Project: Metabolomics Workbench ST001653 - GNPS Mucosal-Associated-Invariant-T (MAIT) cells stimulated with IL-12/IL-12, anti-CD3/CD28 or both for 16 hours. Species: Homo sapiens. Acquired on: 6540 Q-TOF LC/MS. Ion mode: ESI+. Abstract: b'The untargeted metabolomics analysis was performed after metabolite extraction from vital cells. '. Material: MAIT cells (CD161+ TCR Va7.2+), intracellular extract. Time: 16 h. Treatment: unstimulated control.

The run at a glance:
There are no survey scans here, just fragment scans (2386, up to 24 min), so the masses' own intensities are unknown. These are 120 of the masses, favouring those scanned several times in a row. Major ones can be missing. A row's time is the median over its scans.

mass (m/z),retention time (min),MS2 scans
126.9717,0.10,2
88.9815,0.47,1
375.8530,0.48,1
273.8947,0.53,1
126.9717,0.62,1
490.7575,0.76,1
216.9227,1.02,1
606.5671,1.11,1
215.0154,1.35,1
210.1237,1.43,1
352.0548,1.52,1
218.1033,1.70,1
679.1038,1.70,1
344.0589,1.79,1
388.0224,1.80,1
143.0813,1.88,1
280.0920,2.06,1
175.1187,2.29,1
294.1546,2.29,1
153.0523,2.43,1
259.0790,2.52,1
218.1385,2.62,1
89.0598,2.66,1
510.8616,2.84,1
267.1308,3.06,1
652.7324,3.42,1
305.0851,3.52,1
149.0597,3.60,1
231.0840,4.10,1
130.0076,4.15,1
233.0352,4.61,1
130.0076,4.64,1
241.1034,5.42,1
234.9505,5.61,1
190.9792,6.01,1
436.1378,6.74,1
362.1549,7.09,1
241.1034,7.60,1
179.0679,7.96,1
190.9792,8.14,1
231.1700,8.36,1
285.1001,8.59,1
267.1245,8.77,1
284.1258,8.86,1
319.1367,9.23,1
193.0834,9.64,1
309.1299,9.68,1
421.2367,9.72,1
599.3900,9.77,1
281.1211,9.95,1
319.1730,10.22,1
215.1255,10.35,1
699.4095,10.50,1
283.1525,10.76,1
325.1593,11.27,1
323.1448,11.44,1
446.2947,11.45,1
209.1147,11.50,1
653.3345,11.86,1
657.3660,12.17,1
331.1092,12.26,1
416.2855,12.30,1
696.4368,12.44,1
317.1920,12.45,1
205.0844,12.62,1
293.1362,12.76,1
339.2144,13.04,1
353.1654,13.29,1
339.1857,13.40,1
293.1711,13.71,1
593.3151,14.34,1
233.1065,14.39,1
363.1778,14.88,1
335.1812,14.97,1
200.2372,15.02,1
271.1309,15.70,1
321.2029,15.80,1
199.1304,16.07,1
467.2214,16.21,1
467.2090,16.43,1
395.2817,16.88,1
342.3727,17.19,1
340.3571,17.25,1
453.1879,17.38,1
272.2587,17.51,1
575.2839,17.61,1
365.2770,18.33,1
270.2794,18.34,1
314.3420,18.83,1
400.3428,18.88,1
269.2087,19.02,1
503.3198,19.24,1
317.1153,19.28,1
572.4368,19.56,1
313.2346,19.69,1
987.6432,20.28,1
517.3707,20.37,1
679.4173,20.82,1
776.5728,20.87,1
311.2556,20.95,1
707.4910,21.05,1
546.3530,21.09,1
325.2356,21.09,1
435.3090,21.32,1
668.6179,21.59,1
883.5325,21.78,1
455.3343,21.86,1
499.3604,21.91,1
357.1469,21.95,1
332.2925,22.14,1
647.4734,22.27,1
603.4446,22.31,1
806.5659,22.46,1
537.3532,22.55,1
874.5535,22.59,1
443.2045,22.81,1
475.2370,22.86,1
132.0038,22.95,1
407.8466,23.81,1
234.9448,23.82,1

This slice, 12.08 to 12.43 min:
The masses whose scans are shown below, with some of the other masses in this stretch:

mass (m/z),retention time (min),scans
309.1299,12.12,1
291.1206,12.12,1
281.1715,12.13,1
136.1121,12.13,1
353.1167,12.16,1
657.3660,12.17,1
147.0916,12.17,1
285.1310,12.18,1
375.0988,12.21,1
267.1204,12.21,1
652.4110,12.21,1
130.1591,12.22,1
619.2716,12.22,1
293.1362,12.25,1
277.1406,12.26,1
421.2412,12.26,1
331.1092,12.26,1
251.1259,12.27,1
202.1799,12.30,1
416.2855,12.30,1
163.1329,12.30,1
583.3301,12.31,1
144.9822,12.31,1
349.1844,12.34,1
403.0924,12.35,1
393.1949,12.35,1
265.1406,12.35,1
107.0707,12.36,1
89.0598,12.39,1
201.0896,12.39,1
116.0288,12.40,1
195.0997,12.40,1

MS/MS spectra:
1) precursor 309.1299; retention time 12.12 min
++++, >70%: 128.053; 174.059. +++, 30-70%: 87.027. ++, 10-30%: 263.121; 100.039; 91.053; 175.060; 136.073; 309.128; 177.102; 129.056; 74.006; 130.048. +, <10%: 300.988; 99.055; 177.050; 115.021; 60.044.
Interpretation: Fragments with one fitting formula: 100.039 C4H6NO2+, 99.055 C4H7N2O+, 91.053 C7H7+, 60.044 C2H6NO+. Often a marker: 91.053 (benzyl or tropylium); isomers are possible. Tentative formulas, best first: C12H25N2O3S2+ 0.50. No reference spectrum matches.

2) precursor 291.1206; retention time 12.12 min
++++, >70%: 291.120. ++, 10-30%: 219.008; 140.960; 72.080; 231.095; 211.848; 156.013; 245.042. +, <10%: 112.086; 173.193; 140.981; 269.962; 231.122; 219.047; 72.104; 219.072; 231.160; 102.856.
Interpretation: Fragments with one fitting formula: 112.086 C5H10N3+, 72.080 C4H10N+. Formula: undetermined. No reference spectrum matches.

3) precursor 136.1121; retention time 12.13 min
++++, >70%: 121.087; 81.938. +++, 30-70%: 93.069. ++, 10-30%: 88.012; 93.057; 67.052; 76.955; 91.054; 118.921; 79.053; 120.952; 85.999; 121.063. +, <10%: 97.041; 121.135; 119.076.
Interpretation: Composition C9H14N+; not identified further. Some main peaks are unassigned, so the spectrum may be mixed.

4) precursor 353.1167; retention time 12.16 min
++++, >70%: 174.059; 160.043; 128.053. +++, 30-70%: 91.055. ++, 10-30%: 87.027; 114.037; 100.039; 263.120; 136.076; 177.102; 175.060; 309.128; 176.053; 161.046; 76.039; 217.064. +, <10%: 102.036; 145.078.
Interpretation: [M+H]+ of C16H20N2O5S; best candidate, uncertain: Benzylpenicilloic acid, CC1(C)SC(C(NC(=O)Cc2ccccc2)C(=O)O)NC1C(=O)O. Class: Carboxylic acids and derivatives.
Assigned peaks: 76.039 C2H6NO2+ | 87.027 C4H7S+ | 91.055 C7H7+ | 100.039 C4H6NO2+ | 102.036 C4H8NS+ | 114.037 C5H8NS+ | 128.053 C6H10NS+ | 136.076 C8H10NO+ | 145.078 C6H13N2S+ | 160.043 C6H10NO2S+ | 174.059 C7H12NO2S+ | 176.053 C10H10NS+ | 177.102 C10H13N2O+ | 217.064 C8H13N2O3S+ | 263.120 C14H19N2OS+ (C2H2O4 lost) | 309.128 C15H21N2O3S+ (CO2 lost)
Ranked candidates for C16H20N2O5S [M+H]+: Benzylpenicilloic acid, CC1(C)SC(C(NC(=O)Cc2ccccc2)C(=O)O)NC1C(=O)O: 67% | CC1(C)C(C(=O)O)N2C(=O)C(NC(=O)Cc3ccccc3)C2[SH]1O: 7% | not listed: 26%

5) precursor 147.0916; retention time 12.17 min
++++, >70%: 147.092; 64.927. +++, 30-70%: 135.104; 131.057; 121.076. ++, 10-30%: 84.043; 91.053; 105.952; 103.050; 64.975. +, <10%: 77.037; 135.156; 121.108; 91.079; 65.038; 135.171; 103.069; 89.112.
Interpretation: Best ion formula, uncertain: C9H11N2+. Some main peaks are unassigned, so the spectrum may be mixed.

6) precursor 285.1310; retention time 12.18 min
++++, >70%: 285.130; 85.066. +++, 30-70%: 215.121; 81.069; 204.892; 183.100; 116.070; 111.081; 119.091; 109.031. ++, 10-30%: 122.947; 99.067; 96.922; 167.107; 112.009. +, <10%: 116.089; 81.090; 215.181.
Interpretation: Fragments with one fitting formula: 116.070 C5H10NO2+, 111.081 C7H11O+. Formula: undetermined. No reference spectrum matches.

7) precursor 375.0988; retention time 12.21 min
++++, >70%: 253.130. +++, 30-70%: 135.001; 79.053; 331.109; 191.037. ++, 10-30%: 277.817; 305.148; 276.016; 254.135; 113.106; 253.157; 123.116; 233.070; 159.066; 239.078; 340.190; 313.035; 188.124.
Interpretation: Comes out with scan 4, and together they fit one molecule, C16H20N2O5S, as [M+H]+ there and [M+Na]+ here. The ion is then C16H20N2NaO5S+.
Assigned peaks: 79.053 C6H7+ | 123.116 C9H15+ | 159.066 C7H11O4+ | 191.037 C7H11O4S+ | 239.078 C12H12N2NaO2+ | 253.130 C14H18N2NaO+ | 276.016 C10H9N2NaO4S+• | 331.109 C15H20N2NaO3S+ (CO2 lost)
Ranked candidates for C16H20N2O5S [M+Na]+: Benzylpenicilloic acid, CC1(C)SC(C(NC(=O)Cc2ccccc2)C(=O)O)NC1C(=O)O: 43% | CC(C)(S)C(NC=C(NC(=O)Cc1ccccc1)C(=O)O)C(=O)O: 8% | CC1(C)C(C(=O)O)N2C(=O)C(NC(=O)Cc3ccccc3)C2[SH]1O: 4% | not listed: 45%

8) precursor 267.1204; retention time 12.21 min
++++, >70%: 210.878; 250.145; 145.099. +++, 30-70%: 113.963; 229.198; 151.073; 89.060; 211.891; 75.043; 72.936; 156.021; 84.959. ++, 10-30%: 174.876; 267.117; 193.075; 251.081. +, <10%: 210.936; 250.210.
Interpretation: Fragments with one fitting formula: 89.060 C4H9O2+, 75.043 C3H7O2+. Often a marker: 89.060 (polyethylene glycol unit); isomers are possible. Formula: undetermined. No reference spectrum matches.

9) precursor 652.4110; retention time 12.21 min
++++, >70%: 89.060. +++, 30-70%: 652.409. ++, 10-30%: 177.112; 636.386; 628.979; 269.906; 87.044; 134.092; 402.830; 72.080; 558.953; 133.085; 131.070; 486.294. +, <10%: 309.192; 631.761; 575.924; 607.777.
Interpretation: [M+NH4]+ of C28H58O15, probably HO-PEG14-OH, OCCOCCOCCOCCOCCOCCOCCOCCOCCOCCOCCOCCOCCOCCO. Class: Organooxygen compounds.
Assigned peaks: 87.044 C4H7O2+ | 89.060 C4H9O2+ (*CCOCCO) | 131.070 C6H11O3+ | 177.112 C8H17O4+ (*CCOCCOCCOCCO) | 309.192 C14H29O7+ (*CCOCCOCCOCCOCCOCCOCCO) | 652.409 C28H62NO15+ precursor
Ranked candidates for C28H58O15 [M+NH4]+: HO-PEG14-OH, OCCOCCOCCOCCOCCOCCOCCOCCOCCOCCOCCOCCOCCOCCO: 83% | not listed: 17%

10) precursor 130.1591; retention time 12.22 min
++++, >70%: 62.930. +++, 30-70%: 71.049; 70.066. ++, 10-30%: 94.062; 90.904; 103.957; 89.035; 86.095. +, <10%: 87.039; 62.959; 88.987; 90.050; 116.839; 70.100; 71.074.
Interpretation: Best ion formula, uncertain: C8H20N+. Some main peaks are unassigned, so the spectrum may be mixed.

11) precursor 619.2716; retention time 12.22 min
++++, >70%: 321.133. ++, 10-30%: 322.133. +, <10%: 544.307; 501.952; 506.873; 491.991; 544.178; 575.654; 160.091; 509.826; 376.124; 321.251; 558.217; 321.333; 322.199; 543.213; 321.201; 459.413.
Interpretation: Best ion formula, uncertain: C30H44NaO12+.
Assigned peaks: 321.133 C17H21O6+

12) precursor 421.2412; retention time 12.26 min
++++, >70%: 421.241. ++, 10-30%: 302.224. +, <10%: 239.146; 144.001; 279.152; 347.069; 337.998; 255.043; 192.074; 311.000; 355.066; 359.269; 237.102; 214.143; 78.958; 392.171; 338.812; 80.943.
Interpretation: Best ion formula, uncertain: C18H38NaO9+. Another ion of the same compound would help confirm this.

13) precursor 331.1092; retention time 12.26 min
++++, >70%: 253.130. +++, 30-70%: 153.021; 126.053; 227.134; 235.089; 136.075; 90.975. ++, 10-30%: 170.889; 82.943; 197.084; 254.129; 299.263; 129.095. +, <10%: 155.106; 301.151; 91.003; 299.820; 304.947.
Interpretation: [M+Na]+ of C15H20N2O3S; best candidate, uncertain: benzylpenilloic acid, CC1(C)SC(CNC(=O)Cc2ccccc2)NC1C(=O)O. Another ion of the same compound would help confirm this.
Assigned peaks: 126.053 C4H9NNaO2+ | 136.075 C8H10NO+ | 155.106 C9H15O2+ | 253.130 C14H18N2NaO+ (CH2O2S lost)

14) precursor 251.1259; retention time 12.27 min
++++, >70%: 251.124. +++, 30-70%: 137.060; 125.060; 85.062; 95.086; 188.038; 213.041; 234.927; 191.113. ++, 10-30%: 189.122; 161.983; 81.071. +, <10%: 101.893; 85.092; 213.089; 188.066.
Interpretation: Best ion formula, uncertain: C12H20NaO4+. This scan alone may not settle the call.

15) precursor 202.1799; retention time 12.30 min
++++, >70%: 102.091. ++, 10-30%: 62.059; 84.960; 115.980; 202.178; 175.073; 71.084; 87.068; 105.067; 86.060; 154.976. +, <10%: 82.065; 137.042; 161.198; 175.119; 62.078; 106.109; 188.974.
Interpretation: [M+H]+ of C11H23NO2, probably 4-Hydroxy-1-(2-hydroxyethyl)-2,2,6,6-tetramethylpiperidine, CC1(C)CC(O)CC(C)(C)N1CCO.

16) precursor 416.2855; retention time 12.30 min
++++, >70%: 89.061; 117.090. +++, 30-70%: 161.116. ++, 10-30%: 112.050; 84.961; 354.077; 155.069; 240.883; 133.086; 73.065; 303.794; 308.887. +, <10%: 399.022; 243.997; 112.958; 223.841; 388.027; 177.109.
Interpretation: Best ion formula, uncertain: C18H42NO9+.

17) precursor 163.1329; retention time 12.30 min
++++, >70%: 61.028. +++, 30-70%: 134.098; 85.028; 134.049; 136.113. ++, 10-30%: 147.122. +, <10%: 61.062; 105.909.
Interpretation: Likely formula C8H18O3 ([M+H]+, ion C8H19O3+). Some main peaks are unassigned, so the spectrum may be mixed.

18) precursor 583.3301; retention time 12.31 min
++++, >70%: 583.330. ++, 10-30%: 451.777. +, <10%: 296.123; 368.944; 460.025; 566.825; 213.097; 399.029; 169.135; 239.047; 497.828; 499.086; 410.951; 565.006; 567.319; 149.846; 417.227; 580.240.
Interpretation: Best ion formula, uncertain: C25H52NaO13+. Another ion of the same compound would help confirm this.

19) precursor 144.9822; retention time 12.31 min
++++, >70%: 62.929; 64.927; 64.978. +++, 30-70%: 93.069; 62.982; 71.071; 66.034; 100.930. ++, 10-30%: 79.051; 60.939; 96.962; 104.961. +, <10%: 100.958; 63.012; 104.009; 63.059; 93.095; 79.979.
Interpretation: Reads as inorganic or metal-containing ion. This scan alone may not settle the call.

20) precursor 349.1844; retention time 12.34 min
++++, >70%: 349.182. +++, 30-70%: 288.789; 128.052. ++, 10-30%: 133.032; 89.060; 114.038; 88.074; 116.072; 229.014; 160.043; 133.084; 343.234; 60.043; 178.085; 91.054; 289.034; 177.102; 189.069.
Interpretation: Fragments with one fitting formula: 91.054 C7H7+, 89.060 C4H9O2+. Often a marker: 91.054 (benzyl or tropylium), 89.060 (polyethylene glycol unit); isomers are possible. Formula: undetermined. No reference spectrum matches.

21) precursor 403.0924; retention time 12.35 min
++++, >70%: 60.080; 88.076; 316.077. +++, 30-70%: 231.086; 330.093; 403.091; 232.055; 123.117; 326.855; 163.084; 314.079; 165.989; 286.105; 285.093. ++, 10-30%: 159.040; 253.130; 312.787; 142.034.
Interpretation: Best ion formula, uncertain: C17H20N2NaO6S+. Another ion of the same compound would help confirm this.
Assigned peaks: 88.076 C4H10NO+ | 123.117 C9H15+ | 142.034 C2H8NO6+ | 159.040 C5H7N2O4+ | 163.084 C7H12N2NaO+ | 231.086 C10H15O6+ | 232.055 C13H12O2S+• | 253.130 C14H18N2NaO+ | 285.093 C15H18NaO2S+ | 286.105 C14H17NNaO4+ | 316.077 C14H15NNaO6+ (C3H5NS lost) | 403.091 C17H20N2NaO6S+ precursor

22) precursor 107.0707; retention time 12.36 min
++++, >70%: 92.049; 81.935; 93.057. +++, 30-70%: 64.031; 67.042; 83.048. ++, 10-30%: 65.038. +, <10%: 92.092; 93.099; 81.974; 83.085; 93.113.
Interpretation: Best ion formula, uncertain: C4H11O3+. This scan alone may not settle the call. Some main peaks are unassigned, so the spectrum may be mixed.

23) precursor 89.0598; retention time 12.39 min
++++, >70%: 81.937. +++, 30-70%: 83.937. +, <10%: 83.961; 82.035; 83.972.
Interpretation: Best ion formula, uncertain: C4H9O2+. Some main peaks are unassigned, so the spectrum may be mixed.

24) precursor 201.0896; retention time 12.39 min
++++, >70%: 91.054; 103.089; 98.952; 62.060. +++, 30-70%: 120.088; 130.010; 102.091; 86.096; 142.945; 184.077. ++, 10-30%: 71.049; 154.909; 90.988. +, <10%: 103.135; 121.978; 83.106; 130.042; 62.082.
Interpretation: Fragments with one fitting formula: 91.054 C7H7+, 86.096 C5H12N+, 62.060 C2H8NO+. Often a marker: 91.054 (benzyl or tropylium), 86.096 (leucine or isoleucine immonium); isomers are possible. Formula: undetermined. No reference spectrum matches.

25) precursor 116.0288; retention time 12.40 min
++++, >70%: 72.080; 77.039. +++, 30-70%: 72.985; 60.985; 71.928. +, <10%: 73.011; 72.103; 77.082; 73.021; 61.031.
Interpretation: Formula: undetermined. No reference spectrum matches.

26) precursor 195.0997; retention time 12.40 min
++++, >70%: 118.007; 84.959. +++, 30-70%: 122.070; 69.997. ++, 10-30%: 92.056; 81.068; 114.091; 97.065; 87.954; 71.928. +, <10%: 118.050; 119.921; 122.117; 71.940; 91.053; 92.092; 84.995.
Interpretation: Fragments with one fitting formula: 122.070 C6H8N3+, 114.091 C6H12NO+, 97.065 C6H9O+. Formula: undetermined. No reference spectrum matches.

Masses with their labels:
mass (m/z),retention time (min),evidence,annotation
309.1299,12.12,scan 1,unknown
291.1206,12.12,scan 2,unknown
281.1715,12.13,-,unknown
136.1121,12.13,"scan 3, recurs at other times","probably C9H14N+ (the spectrum may be mixed) (perhaps background, or a peak's tail)"
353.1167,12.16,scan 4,"tentatively Benzylpenicilloic acid, C16H20N2O5S [M+H]+"
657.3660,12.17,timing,"probably [M+Na]+ of the molecule that gives 652.4110 (likely HO-PEG14-OH), usually a lab contaminant"
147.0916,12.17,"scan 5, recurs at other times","tentatively C9H11N2+ (the spectrum may be mixed) (perhaps background, or a peak's tail)"
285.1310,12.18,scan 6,unknown
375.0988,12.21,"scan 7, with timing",probably [M+Na]+ of the molecule that gives 353.1167 (tentatively Benzylpenicilloic acid)
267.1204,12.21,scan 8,unknown
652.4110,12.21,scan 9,"likely HO-PEG14-OH, C28H58O15 [M+NH4]+, usually a lab contaminant"
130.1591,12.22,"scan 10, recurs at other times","tentatively C8H20N+ (the spectrum may be mixed) (perhaps background, or a peak's tail)"
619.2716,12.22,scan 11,tentatively C30H44NaO12+
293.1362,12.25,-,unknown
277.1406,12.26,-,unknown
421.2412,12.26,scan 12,tentatively C18H38NaO9+
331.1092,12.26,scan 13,"tentatively benzylpenilloic acid, C15H20N2O3S [M+Na]+"
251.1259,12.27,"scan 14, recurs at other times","tentatively C12H20NaO4+ (perhaps background, or a peak's tail)"
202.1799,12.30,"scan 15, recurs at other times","likely 4-Hydroxy-1-(2-hydroxyethyl)-2,2,6,6-tetramethylpiperidine, C11H23NO2 [M+H]+, usually a lab contaminant (perhaps background, or a peak's tail)"
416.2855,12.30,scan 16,tentatively C18H42NO9+
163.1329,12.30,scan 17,probably C8H18O3 [M+H]+ (the spectrum may be mixed)
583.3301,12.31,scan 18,tentatively C25H52NaO13+
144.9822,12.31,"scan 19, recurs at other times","probably an inorganic or metal-containing ion (perhaps background, or a peak's tail)"
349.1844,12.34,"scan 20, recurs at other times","unknown (perhaps background, or a peak's tail)"
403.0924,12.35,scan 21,tentatively C17H20N2NaO6S+
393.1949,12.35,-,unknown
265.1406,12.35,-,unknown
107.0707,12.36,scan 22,tentatively C4H11O3+ (the spectrum may be mixed)
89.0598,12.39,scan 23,tentatively C4H9O2+ (the spectrum may be mixed)
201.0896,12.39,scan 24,unknown
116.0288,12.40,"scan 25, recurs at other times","unknown (perhaps background, or a peak's tail)"
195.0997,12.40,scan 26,unknown

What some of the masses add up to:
- At 12.16 min, 2 masses probably come from one molecule, tentatively Benzylpenicilloic acid (C16H20N2O5S): 353.1167 [M+H]+ and 375.0988 [M+Na]+.
- At 12.21 min, 2 masses probably come from one molecule, likely HO-PEG14-OH (C28H58O15), usually a lab contaminant: 652.4110 [M+NH4]+ and 657.3660 [M+Na]+.